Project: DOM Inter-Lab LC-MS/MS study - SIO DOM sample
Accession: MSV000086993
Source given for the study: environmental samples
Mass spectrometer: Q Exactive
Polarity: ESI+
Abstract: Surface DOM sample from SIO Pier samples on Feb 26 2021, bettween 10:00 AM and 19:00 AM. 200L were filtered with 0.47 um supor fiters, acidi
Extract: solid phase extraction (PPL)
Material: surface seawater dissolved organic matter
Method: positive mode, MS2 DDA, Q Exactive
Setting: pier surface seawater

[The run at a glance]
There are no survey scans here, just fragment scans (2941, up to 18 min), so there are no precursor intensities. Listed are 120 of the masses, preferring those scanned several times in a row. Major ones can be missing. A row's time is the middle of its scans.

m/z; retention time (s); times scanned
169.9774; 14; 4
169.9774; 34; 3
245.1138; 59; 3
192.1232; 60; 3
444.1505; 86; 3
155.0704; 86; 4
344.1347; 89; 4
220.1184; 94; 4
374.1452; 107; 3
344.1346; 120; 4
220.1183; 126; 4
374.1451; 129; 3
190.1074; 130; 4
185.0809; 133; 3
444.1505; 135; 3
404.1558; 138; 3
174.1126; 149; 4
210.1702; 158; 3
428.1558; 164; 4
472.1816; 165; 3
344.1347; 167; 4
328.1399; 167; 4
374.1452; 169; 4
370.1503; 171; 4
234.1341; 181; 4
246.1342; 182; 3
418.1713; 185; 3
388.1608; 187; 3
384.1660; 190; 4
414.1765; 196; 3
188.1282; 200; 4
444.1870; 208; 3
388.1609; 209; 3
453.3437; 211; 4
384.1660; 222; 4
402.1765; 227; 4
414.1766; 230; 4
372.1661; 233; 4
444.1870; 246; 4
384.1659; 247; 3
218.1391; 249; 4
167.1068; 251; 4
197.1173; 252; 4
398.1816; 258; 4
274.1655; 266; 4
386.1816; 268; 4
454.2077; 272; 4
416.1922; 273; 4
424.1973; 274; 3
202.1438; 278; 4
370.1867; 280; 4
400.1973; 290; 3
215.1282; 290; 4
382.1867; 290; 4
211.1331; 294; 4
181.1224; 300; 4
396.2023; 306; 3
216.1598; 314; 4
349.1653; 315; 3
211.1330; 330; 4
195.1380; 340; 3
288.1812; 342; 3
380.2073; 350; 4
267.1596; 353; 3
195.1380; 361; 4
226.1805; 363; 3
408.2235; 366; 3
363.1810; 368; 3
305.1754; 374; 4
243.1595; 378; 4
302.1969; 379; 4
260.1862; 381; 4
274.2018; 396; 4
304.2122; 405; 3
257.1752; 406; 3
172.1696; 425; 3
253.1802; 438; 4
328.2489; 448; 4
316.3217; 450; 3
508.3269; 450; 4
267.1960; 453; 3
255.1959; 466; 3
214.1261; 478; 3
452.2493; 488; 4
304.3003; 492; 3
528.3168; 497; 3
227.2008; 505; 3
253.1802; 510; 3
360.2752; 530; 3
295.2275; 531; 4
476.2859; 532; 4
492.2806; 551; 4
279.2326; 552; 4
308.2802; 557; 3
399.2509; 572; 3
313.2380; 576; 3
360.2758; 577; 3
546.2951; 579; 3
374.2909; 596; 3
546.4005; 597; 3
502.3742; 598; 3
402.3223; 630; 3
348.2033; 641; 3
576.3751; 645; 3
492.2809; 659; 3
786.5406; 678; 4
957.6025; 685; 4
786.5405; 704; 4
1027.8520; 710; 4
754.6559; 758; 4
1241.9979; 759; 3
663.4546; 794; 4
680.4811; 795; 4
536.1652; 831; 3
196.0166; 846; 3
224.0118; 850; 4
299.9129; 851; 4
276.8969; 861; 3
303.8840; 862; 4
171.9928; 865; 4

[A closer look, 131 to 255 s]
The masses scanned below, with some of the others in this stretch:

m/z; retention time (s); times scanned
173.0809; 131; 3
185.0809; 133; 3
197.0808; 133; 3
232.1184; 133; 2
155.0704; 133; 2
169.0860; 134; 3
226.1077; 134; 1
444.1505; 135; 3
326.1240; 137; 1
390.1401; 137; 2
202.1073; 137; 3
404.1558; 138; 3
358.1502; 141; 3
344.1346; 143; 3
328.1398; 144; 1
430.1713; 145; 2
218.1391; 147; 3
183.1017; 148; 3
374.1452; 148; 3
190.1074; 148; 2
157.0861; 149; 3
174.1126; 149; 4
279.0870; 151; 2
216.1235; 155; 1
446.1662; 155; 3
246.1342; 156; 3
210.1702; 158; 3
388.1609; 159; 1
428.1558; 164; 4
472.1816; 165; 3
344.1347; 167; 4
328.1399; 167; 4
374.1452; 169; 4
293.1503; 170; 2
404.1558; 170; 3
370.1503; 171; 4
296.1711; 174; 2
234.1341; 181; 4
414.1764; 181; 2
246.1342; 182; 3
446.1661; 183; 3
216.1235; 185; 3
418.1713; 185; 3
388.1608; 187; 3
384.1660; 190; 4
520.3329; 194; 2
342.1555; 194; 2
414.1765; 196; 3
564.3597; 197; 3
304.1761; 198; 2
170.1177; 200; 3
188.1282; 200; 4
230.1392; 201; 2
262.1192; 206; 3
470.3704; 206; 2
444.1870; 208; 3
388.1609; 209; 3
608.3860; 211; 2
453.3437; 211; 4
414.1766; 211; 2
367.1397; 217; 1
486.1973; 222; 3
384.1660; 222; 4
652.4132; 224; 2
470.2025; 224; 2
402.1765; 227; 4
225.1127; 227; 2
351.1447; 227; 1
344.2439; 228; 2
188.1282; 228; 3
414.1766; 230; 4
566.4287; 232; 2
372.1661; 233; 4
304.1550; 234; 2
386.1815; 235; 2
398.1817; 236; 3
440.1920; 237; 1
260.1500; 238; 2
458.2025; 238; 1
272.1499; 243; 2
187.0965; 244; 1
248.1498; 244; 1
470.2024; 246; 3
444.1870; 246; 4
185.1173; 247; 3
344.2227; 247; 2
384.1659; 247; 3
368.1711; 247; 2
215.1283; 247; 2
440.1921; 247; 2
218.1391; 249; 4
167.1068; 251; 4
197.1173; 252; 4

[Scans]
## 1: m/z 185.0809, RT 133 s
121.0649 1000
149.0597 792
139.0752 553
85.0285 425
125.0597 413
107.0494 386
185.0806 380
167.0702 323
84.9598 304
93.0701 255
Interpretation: Level 3: related to the [M+H]+ ion of Hydroxyphenyllactic acid, O=C(O)C(O)Cc1ccc(O)cc1, with +H2 (+2.0157 Da). Likely C9H12O4, observed as [M+H]+. The scaffold is a hypothesis.
Fragment ions:
185.0806: C9H13O4+ (precursor)
167.0702: C9H11O3+ loss of H2O
149.0597: C9H9O2+ loss of 2 H2O
139.0752: C8H11O2+ loss of CH2O2
125.0597: C7H9O2+ loss of C2H4O2
121.0649: C8H9O+ loss of CH2O2 + H2O
107.0494: C7H7O+ loss of C2H6O3
93.0701: C7H9+ loss of C2H4O4
85.0285: C4H5O2+ loss of C5H8O2

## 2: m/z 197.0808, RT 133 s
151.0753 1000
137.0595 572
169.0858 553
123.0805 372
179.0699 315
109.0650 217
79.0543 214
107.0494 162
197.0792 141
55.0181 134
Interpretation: The ion is C10H13O4+.
Fragment ions:
197.0792: C10H13O4+ (precursor)
179.0699: C10H11O3+ loss of H2O
169.0858: C9H13O3+ loss of CO
151.0753: C9H11O2+ loss of CH2O2
137.0595: C8H9O2+ loss of C2H4O2
109.0650: C7H9O+ loss of C3H4O3
107.0494: C7H7O+ loss of C3H6O3
79.0543: C6H7+ loss of C4H6O4
55.0181: C3H3O+ loss of C7H10O3

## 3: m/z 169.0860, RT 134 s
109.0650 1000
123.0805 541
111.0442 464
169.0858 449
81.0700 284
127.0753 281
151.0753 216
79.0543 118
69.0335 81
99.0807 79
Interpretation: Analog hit: 3-hydroxy-4,6-nonadienoic acid | CCC=CC=CC(O)CC(=O)O | [M+H-H2O]+ | delta +15.9949 | +O. That gives C9H13O3+. Treat the relationship as a lead only.
Fragment ions:
169.0858: C9H13O3+ (precursor)
151.0753: C9H11O2+ loss of H2O
127.0753: C7H11O2+ loss of C2H2O
111.0442: C6H7O2+ loss of C3H6O
109.0650: C7H9O+ loss of C2H4O2
81.0700: C6H9+ loss of C3H4O3
79.0543: C6H7+ loss of C3H6O3
69.0335: C4H5O+ loss of C5H8O2

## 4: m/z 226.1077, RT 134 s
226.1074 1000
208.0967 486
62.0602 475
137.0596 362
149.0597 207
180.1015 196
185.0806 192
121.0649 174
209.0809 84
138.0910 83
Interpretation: The ion is C11H16NO4+.
Fragment ions:
226.1074: C11H16NO4+ (precursor)
209.0809: C11H13O4+ loss of NH3
208.0967: C11H14NO3+ loss of H2O
185.0806: C9H13O4+ loss of C2H3N
180.1015: C10H14NO2+ loss of CH2O2
149.0597: C9H9O2+ loss of C2H7NO2
138.0910: C8H12NO+ loss of C3H4O3
137.0596: C8H9O2+ loss of C3H7NO2
121.0649: C8H9O+ loss of C3H7NO3
62.0602: C2H8NO+ loss of C9H8O3

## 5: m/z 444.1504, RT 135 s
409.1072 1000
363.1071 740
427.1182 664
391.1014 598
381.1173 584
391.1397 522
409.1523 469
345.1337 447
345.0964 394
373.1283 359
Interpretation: C19H26NO11+; most likely C19H22O11 as [M+NH4]+. No structure assigned.
Fragment ions:
391.1014: C19H19O9+ loss of 2 H2O + NH3
381.1173: C18H21O9+ loss of CH5NO2
363.1071: C18H19O8+
345.0964: C18H17O7+

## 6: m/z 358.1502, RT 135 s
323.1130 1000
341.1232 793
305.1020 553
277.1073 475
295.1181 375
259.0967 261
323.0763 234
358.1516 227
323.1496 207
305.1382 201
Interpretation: The ion is C16H24NO8+.
Fragment ions:
358.1516: C16H24NO8+ (precursor)
341.1232: C16H21O8+ loss of NH3
323.1130: C16H19O7+ loss of H2O + NH3
305.1020: C16H17O6+ loss of 2 H2O + NH3
295.1181: C15H19O6+ loss of CH5NO2
277.1073: C15H17O5+
259.0967: C15H15O4+

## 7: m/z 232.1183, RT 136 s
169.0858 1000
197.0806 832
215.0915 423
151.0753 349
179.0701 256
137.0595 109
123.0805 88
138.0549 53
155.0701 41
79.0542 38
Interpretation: The ion is C10H18NO5+.
Fragment ions:
215.0915: C10H15O5+ loss of NH3
197.0806: C10H13O4+ loss of H2O + NH3
179.0701: C10H11O3+ loss of 2 H2O + NH3
169.0858: C9H13O3+ loss of CH5NO2
155.0701: C8H11O3+ loss of C2H7NO2
151.0753: C9H11O2+
137.0595: C8H9O2+

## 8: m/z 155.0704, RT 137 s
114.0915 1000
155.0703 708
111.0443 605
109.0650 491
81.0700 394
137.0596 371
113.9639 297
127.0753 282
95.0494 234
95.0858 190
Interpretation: The ion is C8H11O3+.
Fragment ions:
155.0703: C8H11O3+ (precursor)
137.0596: C8H9O2+ loss of H2O
127.0753: C7H11O2+ loss of CO
111.0443: C6H7O2+ loss of C2H4O
109.0650: C7H9O+ loss of CH2O2
95.0494: C6H7O+ loss of C2H4O2
81.0700: C6H9+ loss of C2H2O3

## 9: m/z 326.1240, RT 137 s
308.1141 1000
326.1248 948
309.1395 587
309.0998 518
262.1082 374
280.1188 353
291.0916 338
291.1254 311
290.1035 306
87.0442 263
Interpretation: The ion is C15H20NO7+.
Fragment ions:
326.1248: C15H20NO7+ (precursor)
308.1141: C15H18NO6+ loss of H2O
290.1035: C15H16NO5+ loss of 2 H2O
280.1188: C14H18NO5+ loss of CH2O2
262.1082: C14H16NO4+ loss of CH2O2 + H2O
87.0442: C4H7O2+

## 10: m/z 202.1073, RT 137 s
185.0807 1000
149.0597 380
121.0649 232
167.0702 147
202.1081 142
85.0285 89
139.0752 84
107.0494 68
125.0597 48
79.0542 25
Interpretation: Elutes with scan 1, and the two masses fit one molecule, C9H12O4, as [M+H]+ there and [M+NH4]+ here. So this ion is probably C9H16NO4+.
Possible structures for C9H12O4 [M+NH4]+ (probability):
O=C1CCC(CC2CCC(=O)O2)O1 (in silico): 0.16
2-methylidene-4-(5-oxooxolan-2-yl)butanoic acid, C=C(CCC1CCC(=O)O1)C(=O)O: 0.03
none of these: 0.81
Fragment ions:
202.1081: C9H16NO4+ (precursor)
185.0807: C9H13O4+ loss of NH3
167.0702: C9H11O3+ loss of H2O + NH3
149.0597: C9H9O2+ loss of 2 H2O + NH3
139.0752: C8H11O2+ loss of CH5NO2
125.0597: C7H9O2+ loss of C2H7NO2
121.0649: C8H9O+
107.0494: C7H7O+
85.0285: C4H5O2+ loss of C5H11NO2

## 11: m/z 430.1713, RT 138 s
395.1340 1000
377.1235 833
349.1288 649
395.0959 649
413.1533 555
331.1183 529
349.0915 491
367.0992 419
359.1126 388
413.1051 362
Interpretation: C19H28NO10+; most likely C19H24O10 as [M+NH4]+. No structure assigned.
Fragment ions:
395.1340: C19H23O9+ loss of H2O + NH3
377.1235: C19H21O8+ loss of 2 H2O + NH3
359.1126: C19H19O7+
349.1288: C18H21O7+
349.0915: C17H17O8+
331.1183: C18H19O6+

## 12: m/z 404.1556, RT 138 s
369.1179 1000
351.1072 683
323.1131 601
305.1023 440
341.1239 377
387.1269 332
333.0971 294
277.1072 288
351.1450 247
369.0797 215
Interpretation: C17H26NO10+; most likely C17H22O10 as [M+NH4]+. No structure assigned.
Fragment ions:
369.1179: C17H21O9+ loss of H2O + NH3
351.1072: C17H19O8+ loss of 2 H2O + NH3
341.1239: C16H21O8+ loss of CH5NO2
333.0971: C17H17O7+
323.1131: C16H19O7+
305.1023: C16H17O6+
277.1072: C15H17O5+

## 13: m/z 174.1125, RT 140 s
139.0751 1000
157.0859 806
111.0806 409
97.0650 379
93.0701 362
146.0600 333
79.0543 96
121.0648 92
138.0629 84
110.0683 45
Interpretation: Level 3: related to the [M+NH4]+ ion of gamma-Octanolactone, CCCCC1CCC(=O)O1, with +O -H2 (+13.9793 Da). Formula C8H12O3, [M+NH4]+. Treat the relationship as a lead only.
Fragment ions:
157.0859: C8H13O3+ loss of NH3
139.0751: C8H11O2+ loss of H2O + NH3
121.0648: C8H9O+ loss of 2 H2O + NH3
111.0806: C7H11O+ loss of CH5NO2
97.0650: C6H9O+ loss of C2H7NO2
79.0543: C6H7+

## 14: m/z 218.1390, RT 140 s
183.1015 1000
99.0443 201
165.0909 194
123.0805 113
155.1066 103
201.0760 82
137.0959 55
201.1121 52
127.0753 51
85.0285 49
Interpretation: C10H20NO4+; most likely C10H16O4 as [M+NH4]+. No structure assigned.
Possible structures for C10H16O4 [M+NH4]+ (probability):
6,9-dioxo-decanoic acid, CC(=O)CCC(=O)CCCCC(=O)O: 0.17
none of these: 0.83
Fragment ions:
201.1121: C10H17O4+ loss of NH3
183.1015: C10H15O3+ loss of H2O + NH3
165.0909: C10H13O2+ loss of 2 H2O + NH3
155.1066: C9H15O2+ loss of CH5NO2
137.0959: C9H13O+
127.0753: C7H11O2+ loss of C3H9NO2
99.0443: C5H7O2+ loss of C5H13NO2
85.0285: C4H5O2+ loss of C6H15NO2

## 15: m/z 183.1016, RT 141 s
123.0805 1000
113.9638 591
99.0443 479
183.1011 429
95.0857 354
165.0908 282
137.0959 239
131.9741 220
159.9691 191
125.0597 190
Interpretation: The ion is C10H15O3+.
Fragment ions:
183.1011: C10H15O3+ (precursor)
165.0908: C10H13O2+ loss of H2O
137.0959: C9H13O+ loss of CH2O2
125.0597: C7H9O2+ loss of C3H6O
99.0443: C5H7O2+ loss of C5H8O
95.0857: C7H11+ loss of C3H4O3

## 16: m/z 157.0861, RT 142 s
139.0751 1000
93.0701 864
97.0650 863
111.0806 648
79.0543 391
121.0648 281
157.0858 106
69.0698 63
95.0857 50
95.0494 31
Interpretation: Comes out with scan 13, and the two masses fit one molecule, C8H12O3, as [M+NH4]+ there and [M+H]+ here. That would make the ion C8H13O3+.
Fragment ions:
157.0858: C8H13O3+ (precursor)
139.0751: C8H11O2+ loss of H2O
121.0648: C8H9O+ loss of 2 H2O
111.0806: C7H11O+ loss of CH2O2
97.0650: C6H9O+ loss of C2H4O2
95.0857: C7H11+ loss of CH2O3
95.0494: C6H7O+ loss of C2H6O2
93.0701: C7H9+ loss of CH2O2 + H2O
79.0543: C6H7+ loss of C2H6O3

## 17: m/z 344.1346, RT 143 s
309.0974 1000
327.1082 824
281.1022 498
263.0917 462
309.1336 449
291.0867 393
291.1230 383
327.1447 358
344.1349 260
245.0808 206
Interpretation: The ion is C15H22NO8+.
Fragment ions:
344.1349: C15H22NO8+ (precursor)
327.1082: C15H19O8+ loss of NH3
309.0974: C15H17O7+ loss of H2O + NH3
291.0867: C15H15O6+ loss of 2 H2O + NH3
281.1022: C14H17O6+ loss of CH5NO2
263.0917: C14H15O5+
245.0808: C14H13O4+

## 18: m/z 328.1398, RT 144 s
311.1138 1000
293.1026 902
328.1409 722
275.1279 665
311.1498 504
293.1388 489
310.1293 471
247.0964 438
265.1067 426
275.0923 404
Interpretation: The ion is C15H22NO7+.
Fragment ions:
328.1409: C15H22NO7+ (precursor)
311.1138: C15H19O7+ loss of NH3
310.1293: C15H20NO6+ loss of H2O
293.1026: C15H17O6+ loss of H2O + NH3
275.0923: C15H15O5+ loss of 2 H2O + NH3
265.1067: C14H17O5+ loss of CH5NO2
247.0964: C14H15O4+

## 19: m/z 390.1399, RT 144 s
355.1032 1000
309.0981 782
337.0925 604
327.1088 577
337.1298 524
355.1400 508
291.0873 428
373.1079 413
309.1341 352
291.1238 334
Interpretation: C16H24NO10+; most likely C16H20O10 as [M+NH4]+. No structure assigned.
Fragment ions:
355.1032: C16H19O9+ loss of H2O + NH3
337.0925: C16H17O8+ loss of 2 H2O + NH3
327.1088: C15H19O8+ loss of CH5NO2
309.0981: C15H17O7+
291.0873: C15H15O6+

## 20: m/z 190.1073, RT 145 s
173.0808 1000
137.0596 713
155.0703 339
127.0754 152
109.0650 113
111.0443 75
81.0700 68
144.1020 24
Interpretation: The ion is C8H16NO4+.
Fragment ions:
173.0808: C8H13O4+ loss of NH3
155.0703: C8H11O3+ loss of H2O + NH3
137.0596: C8H9O2+ loss of 2 H2O + NH3
127.0754: C7H11O2+ loss of CH5NO2
111.0443: C6H7O2+
109.0650: C7H9O+
81.0700: C6H9+ loss of C2H7NO4

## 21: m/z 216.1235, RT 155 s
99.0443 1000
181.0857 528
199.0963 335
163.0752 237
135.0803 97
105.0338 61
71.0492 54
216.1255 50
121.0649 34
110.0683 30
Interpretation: The ion is C10H18NO4+.
Fragment ions:
216.1255: C10H18NO4+ (precursor)
199.0963: C10H15O4+ loss of NH3
181.0857: C10H13O3+ loss of H2O + NH3
163.0752: C10H11O2+ loss of 2 H2O + NH3
135.0803: C9H11O+
105.0338: C7H5O+
99.0443: C5H7O2+ loss of C5H11NO2
71.0492: C4H7O+ loss of C6H11NO3

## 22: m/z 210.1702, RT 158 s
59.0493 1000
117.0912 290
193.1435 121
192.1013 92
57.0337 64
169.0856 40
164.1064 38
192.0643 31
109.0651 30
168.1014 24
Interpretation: C9H24NO4+; most likely C9H20O4 as [M+NH4]+. No structure assigned. Likely class: Organooxygen compounds.
Possible structures for C9H20O4 [M+NH4]+ (probability):
1-[2-(2-hydroxypropoxy)propoxy]propan-2-ol, CC(O)COCC(C)OCC(C)O: 0.14
3-[3-(3-hydroxypropoxy)propoxy]propan-1-ol, OCCCOCCCOCCCO: 0.12
2-[2-(2-hydroxypropoxy)propoxy]propan-1-ol, CC(O)COC(C)COC(C)CO: 0.07
none of these: 0.67
Fragment ions:
193.1435: C9H21O4+ loss of NH3
117.0912: C6H13O2+
59.0493: C3H7O+
57.0337: C3H5O+

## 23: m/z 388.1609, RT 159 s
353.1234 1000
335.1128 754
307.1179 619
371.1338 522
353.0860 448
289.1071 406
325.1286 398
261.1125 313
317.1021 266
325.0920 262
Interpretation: C17H26NO9+; most likely C17H22O9 as [M+NH4]+. No structure assigned. Likely class: Prenol lipids.
Fragment ions:
371.1338: C17H23O9+ loss of NH3
353.1234: C17H21O8+ loss of H2O + NH3
335.1128: C17H19O7+ loss of 2 H2O + NH3
325.1286: C16H21O7+ loss of CH5NO2
325.0920: C15H17O8+
317.1021: C17H17O6+
307.1179: C16H19O6+
289.1071: C16H17O5+
261.1125: C15H17O4+

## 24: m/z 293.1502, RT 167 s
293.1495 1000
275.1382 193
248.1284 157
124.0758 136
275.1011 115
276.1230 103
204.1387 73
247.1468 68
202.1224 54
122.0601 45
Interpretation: C15H21N2O4+; most likely C15H20N2O4 as [M+H]+. No structure assigned.
Possible structures for C15H20N2O4 [M+H]+ (probability):
Bripiodionen, CC(C)C1OC(=C2C(=O)C(CC(N)=O)N=C2O)C=CC1C: 0.05
Epiderstatin, CC1CC(C)C(O)=NC1=CC(=O)CC1CC(=O)N=C(O)C1: 0.05
none of these: 0.90
Fragment ions:
293.1495: C15H21N2O4+ (precursor)
276.1230: C15H18NO4+ loss of NH3
248.1284: C14H18NO3+ loss of CH3NO
204.1387: C13H18NO+ loss of C2H3NO3
202.1224: C13H16NO+ loss of C2H5NO3
124.0758: C7H10NO+ loss of C8H11NO3
122.0601: C7H8NO+ loss of C8H13NO3

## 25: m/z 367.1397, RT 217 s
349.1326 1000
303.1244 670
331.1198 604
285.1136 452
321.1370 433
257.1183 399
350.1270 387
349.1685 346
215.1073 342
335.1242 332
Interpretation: Neutral losses: CH2O2 + H2O to 303.1244.

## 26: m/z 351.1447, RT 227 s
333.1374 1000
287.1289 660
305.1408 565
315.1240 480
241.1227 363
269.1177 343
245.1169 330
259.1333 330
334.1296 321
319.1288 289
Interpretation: Neutral losses: 2 H2O to 315.1240, CH2O2 + H2O to 287.1289.

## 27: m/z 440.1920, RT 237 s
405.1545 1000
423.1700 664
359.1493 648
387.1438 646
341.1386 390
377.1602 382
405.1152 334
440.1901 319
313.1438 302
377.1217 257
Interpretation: C21H30NO9+; most likely C21H26O9 as [M+NH4]+. No structure assigned.
Fragment ions:
440.1901: C21H30NO9+ (precursor)
405.1545: C21H25O8+ loss of H2O + NH3
387.1438: C21H23O7+ loss of 2 H2O + NH3
377.1602: C20H25O7+ loss of CH5NO2
359.1493: C20H23O6+
341.1386: C20H21O5+
313.1438: C19H21O4+

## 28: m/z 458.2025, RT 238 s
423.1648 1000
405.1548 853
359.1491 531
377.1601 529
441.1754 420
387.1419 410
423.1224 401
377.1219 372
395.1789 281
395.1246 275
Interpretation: The ion is C21H32NO10+.
Fragment ions:
441.1754: C21H29O10+ loss of NH3
423.1648: C21H27O9+ loss of H2O + NH3
405.1548: C21H25O8+ loss of 2 H2O + NH3
377.1601: C20H25O7+
377.1219: C19H21O8+
359.1491: C20H23O6+

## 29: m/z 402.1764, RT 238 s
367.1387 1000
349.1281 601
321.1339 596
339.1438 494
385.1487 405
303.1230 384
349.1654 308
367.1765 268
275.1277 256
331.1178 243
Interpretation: C18H28NO9+; most likely C18H24O9 as [M+NH4]+. No structure assigned.
Fragment ions:
385.1487: C18H25O9+ loss of NH3
367.1387: C18H23O8+ loss of H2O + NH3
349.1281: C18H21O7+ loss of 2 H2O + NH3
339.1438: C17H23O7+ loss of CH5NO2
331.1178: C18H19O6+
321.1339: C17H21O6+
303.1230: C17H19O5+
275.1277: C16H19O4+

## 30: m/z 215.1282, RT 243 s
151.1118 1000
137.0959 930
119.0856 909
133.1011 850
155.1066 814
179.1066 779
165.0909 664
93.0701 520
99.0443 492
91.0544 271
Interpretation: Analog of 12-hydroxyjasmonic acid (O=C(O)CC1CCC(=O)C1CC=CCCO); mass difference -12.0000, -C. Formula C11H18O4, [M+H]+. The formula is firmer than the structure.
Fragment ions:
179.1066: C11H15O2+ loss of 2 H2O
165.0909: C10H13O2+
155.1066: C9H15O2+ loss of C2H4O2
151.1118: C10H15O+ loss of CH2O2 + H2O
137.0959: C9H13O+ loss of C2H6O3
133.1011: C10H13+
119.0856: C9H11+
99.0443: C5H7O2+ loss of C6H12O2
93.0701: C7H9+ loss of C4H10O4
91.0544: C7H7+

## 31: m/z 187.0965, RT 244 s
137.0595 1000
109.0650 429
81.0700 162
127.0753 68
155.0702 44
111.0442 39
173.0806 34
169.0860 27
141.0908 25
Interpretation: The ion is C9H15O4+.
Fragment ions:
155.0702: C8H11O3+ loss of CH4O
137.0595: C8H9O2+
127.0753: C7H11O2+ loss of C2H4O2
109.0650: C7H9O+ loss of C2H6O3
81.0700: C6H9+ loss of C3H6O4

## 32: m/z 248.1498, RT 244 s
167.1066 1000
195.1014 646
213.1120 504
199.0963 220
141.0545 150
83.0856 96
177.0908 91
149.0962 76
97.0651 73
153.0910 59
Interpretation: C11H22NO5+; most likely C11H18O5 as [M+NH4]+. No structure assigned.
Possible structures for C11H18O5 [M+NH4]+ (probability):
4-oxoundecanedioic acid, O=C(O)CCCCCCC(=O)CCC(=O)O (in silico): 0.13
6-oxoundecanedioic acid, O=C(O)CCCCC(=O)CCCCC(=O)O: 0.04
5-oxoundecanedioic acid, O=C(O)CCCCCC(=O)CCCC(=O)O: 0.03
none of these: 0.80
Fragment ions:
213.1120: C11H17O4+ loss of H2O + NH3
199.0963: C10H15O4+
195.1014: C11H15O3+ loss of 2 H2O + NH3
177.0908: C11H13O2+
167.1066: C10H15O2+
153.0910: C9H13O2+
149.0962: C10H13O+
97.0651: C6H9O+ loss of C5H13NO4
83.0856: C6H11+ loss of C5H11NO5

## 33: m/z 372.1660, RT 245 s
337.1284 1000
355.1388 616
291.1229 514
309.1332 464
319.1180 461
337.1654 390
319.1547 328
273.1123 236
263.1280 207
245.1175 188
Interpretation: C17H26NO8+; most likely C17H22O8 as [M+NH4]+. No structure assigned.
Fragment ions:
355.1388: C17H23O8+ loss of NH3
337.1284: C17H21O7+ loss of H2O + NH3
319.1180: C17H19O6+ loss of 2 H2O + NH3
309.1332: C16H21O6+ loss of CH5NO2
291.1229: C16H19O5+
273.1123: C16H17O4+
263.1280: C15H19O4+ loss of C2H7NO4
245.1175: C15H17O3+

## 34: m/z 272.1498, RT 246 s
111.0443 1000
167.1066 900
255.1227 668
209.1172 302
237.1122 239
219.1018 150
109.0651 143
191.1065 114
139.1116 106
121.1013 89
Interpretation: The ion is C13H22NO5+.
Fragment ions:
255.1227: C13H19O5+ loss of NH3
237.1122: C13H17O4+ loss of H2O + NH3
219.1018: C13H15O3+ loss of 2 H2O + NH3
209.1172: C12H17O3+ loss of CH5NO2
191.1065: C12H15O2+
167.1066: C10H15O2+ loss of C3H7NO3
139.1116: C9H15O+ loss of C4H7NO4
111.0443: C6H7O2+ loss of C7H15NO3
109.0651: C7H9O+ loss of C6H13NO4

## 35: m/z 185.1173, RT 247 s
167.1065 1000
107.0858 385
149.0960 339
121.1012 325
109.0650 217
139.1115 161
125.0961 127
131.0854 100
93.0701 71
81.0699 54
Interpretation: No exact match. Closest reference: Loliolide, CC1(C)CC(O)CC2(C)OC(=O)C=C12 ([M+H]+ 197.1172), shifted by -12.0000 (-C). Likely C10H16O3, observed as [M+H]+. Treat the relationship as a lead only.
Fragment ions:
167.1065: C10H15O2+ loss of H2O
149.0960: C10H13O+ loss of 2 H2O
139.1115: C9H15O+ loss of CH2O2
131.0854: C10H11+ loss of 3 H2O
125.0961: C8H13O+ loss of C2H4O2
109.0650: C7H9O+ loss of C3H8O2
107.0858: C8H11+ loss of C2H6O3
93.0701: C7H9+ loss of C3H8O3
81.0699: C6H9+ loss of C4H8O3

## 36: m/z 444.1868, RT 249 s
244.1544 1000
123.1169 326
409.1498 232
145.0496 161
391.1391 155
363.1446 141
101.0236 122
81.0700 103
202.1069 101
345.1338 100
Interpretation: Best ion formula, uncertain: C20H30NO10+.
Fragment ions:
409.1498: C20H25O9+ loss of H2O + NH3
391.1391: C20H23O8+ loss of 2 H2O + NH3
363.1446: C19H23O7+
345.1338: C19H21O6+
244.1544: C12H22NO4+
202.1069: C9H16NO4+
145.0496: C6H9O4+
123.1169: C9H15+
101.0236: C4H5O3+
81.0700: C6H9+

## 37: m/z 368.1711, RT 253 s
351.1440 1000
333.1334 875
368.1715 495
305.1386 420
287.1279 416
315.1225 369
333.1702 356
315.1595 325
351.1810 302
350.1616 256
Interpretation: The ion is C18H26NO7+.
Fragment ions:
368.1715: C18H26NO7+ (precursor)
351.1440: C18H23O7+ loss of NH3
333.1334: C18H21O6+ loss of H2O + NH3
315.1225: C18H19O5+ loss of 2 H2O + NH3
305.1386: C17H21O5+ loss of CH5NO2
287.1279: C17H19O4+

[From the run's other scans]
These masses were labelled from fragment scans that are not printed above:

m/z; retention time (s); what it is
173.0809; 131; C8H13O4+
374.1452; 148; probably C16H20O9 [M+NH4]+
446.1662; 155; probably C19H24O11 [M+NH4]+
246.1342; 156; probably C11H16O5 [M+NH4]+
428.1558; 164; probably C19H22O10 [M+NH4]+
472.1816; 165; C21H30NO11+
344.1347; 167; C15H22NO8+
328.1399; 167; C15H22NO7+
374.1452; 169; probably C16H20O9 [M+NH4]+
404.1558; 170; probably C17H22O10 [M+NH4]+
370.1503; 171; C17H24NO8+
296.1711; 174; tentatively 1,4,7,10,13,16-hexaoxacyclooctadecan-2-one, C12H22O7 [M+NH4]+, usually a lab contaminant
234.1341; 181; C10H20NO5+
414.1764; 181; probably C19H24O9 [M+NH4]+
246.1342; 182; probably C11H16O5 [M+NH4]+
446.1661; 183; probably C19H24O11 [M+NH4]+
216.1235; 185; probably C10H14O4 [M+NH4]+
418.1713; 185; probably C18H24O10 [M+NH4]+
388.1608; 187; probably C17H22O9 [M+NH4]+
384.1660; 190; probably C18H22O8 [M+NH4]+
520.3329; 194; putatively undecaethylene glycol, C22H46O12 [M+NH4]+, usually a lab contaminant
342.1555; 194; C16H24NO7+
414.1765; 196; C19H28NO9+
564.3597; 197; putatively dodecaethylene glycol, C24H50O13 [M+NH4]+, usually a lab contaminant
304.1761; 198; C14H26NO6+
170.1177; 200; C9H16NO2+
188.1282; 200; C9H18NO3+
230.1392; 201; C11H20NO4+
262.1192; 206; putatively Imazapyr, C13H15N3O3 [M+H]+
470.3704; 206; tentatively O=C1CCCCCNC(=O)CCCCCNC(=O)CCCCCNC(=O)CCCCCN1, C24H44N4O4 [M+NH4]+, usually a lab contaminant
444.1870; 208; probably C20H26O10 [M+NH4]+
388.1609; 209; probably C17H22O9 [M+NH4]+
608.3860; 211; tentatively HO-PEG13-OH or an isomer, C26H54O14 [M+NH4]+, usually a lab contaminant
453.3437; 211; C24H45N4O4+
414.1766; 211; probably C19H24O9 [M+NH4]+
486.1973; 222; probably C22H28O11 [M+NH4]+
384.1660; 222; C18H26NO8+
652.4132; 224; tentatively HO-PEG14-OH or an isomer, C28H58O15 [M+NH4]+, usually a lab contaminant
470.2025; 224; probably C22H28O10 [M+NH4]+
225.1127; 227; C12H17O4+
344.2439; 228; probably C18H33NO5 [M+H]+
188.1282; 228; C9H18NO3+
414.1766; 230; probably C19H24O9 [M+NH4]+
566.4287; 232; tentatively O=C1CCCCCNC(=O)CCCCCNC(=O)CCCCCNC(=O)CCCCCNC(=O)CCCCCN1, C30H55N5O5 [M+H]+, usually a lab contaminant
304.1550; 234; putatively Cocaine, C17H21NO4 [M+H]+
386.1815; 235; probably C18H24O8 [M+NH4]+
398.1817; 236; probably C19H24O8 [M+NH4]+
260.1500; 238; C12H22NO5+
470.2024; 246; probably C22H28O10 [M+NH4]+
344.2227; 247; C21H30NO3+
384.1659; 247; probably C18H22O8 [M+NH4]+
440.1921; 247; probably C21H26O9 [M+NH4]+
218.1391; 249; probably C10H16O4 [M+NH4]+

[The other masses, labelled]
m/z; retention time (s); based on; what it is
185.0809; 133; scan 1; probably C9H12O4 [M+H]+
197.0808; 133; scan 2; C10H13O4+
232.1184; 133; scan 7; C10H18NO5+
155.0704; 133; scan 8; C8H11O3+
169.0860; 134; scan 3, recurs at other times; C9H13O3+ (perhaps background, or a peak's tail)
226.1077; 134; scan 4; C11H16NO4+
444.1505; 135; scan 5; probably C19H22O11 [M+NH4]+
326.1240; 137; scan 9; C15H20NO7+
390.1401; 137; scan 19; probably C16H20O10 [M+NH4]+
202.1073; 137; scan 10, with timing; probably [M+NH4]+ of the molecule that gives 185.0809 (C9H12O4)
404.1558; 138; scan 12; probably C17H22O10 [M+NH4]+
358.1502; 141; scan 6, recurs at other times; C16H24NO8+ (perhaps background, or a peak's tail)
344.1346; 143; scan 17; C15H22NO8+
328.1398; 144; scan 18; C15H22NO7+
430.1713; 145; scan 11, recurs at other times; probably C19H24O10 [M+NH4]+ (perhaps background, or a peak's tail)
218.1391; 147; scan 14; probably C10H16O4 [M+NH4]+
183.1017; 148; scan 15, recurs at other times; C10H15O3+ (perhaps background, or a peak's tail)
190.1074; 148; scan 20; C8H16NO4+
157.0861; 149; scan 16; probably C8H12O3 [M+H]+
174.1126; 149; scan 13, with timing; probably [M+NH4]+ of the molecule that gives 157.0861 (C8H12O3)
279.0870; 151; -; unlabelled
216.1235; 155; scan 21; C10H18NO4+
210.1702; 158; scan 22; probably C9H20O4 [M+NH4]+
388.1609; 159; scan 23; probably C17H22O9 [M+NH4]+
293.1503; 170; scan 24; probably C15H20N2O4 [M+H]+
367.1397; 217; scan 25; unlabelled
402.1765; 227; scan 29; probably C18H24O9 [M+NH4]+
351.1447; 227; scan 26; unlabelled
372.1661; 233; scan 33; probably C17H22O8 [M+NH4]+
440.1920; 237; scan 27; probably C21H26O9 [M+NH4]+
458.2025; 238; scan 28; C21H32NO10+
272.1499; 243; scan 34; C13H22NO5+
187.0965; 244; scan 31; C9H15O4+
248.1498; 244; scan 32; probably C11H18O5 [M+NH4]+
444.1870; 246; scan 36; tentatively C20H30NO10+
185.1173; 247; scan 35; probably C10H16O3 [M+H]+
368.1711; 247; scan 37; C18H26NO7+
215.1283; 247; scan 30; probably C11H18O4 [M+H]+
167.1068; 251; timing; probably [M+H-H2O]+ of the molecule that gives 185.1173 (C10H16O3)
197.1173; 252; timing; probably [M+H-H2O]+ of the molecule that gives 215.1283 (C11H18O4)

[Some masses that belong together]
- At 133 s, 2 masses probably come from one molecule, C9H12O4: 185.0809 [M+H]+ and 202.1073 [M+NH4]+.
- At 149 s, 2 masses probably come from one molecule, C8H12O3: 157.0861 [M+H]+ and 174.1126 [M+NH4]+.
- At 247 s, 2 masses probably come from one molecule, C10H16O3: 185.1173 [M+H]+ and 167.1068 [M+H-H2O]+.
- At 247 s, 2 masses probably come from one molecule, C11H18O4: 215.1283 [M+H]+ and 197.1173 [M+H-H2O]+.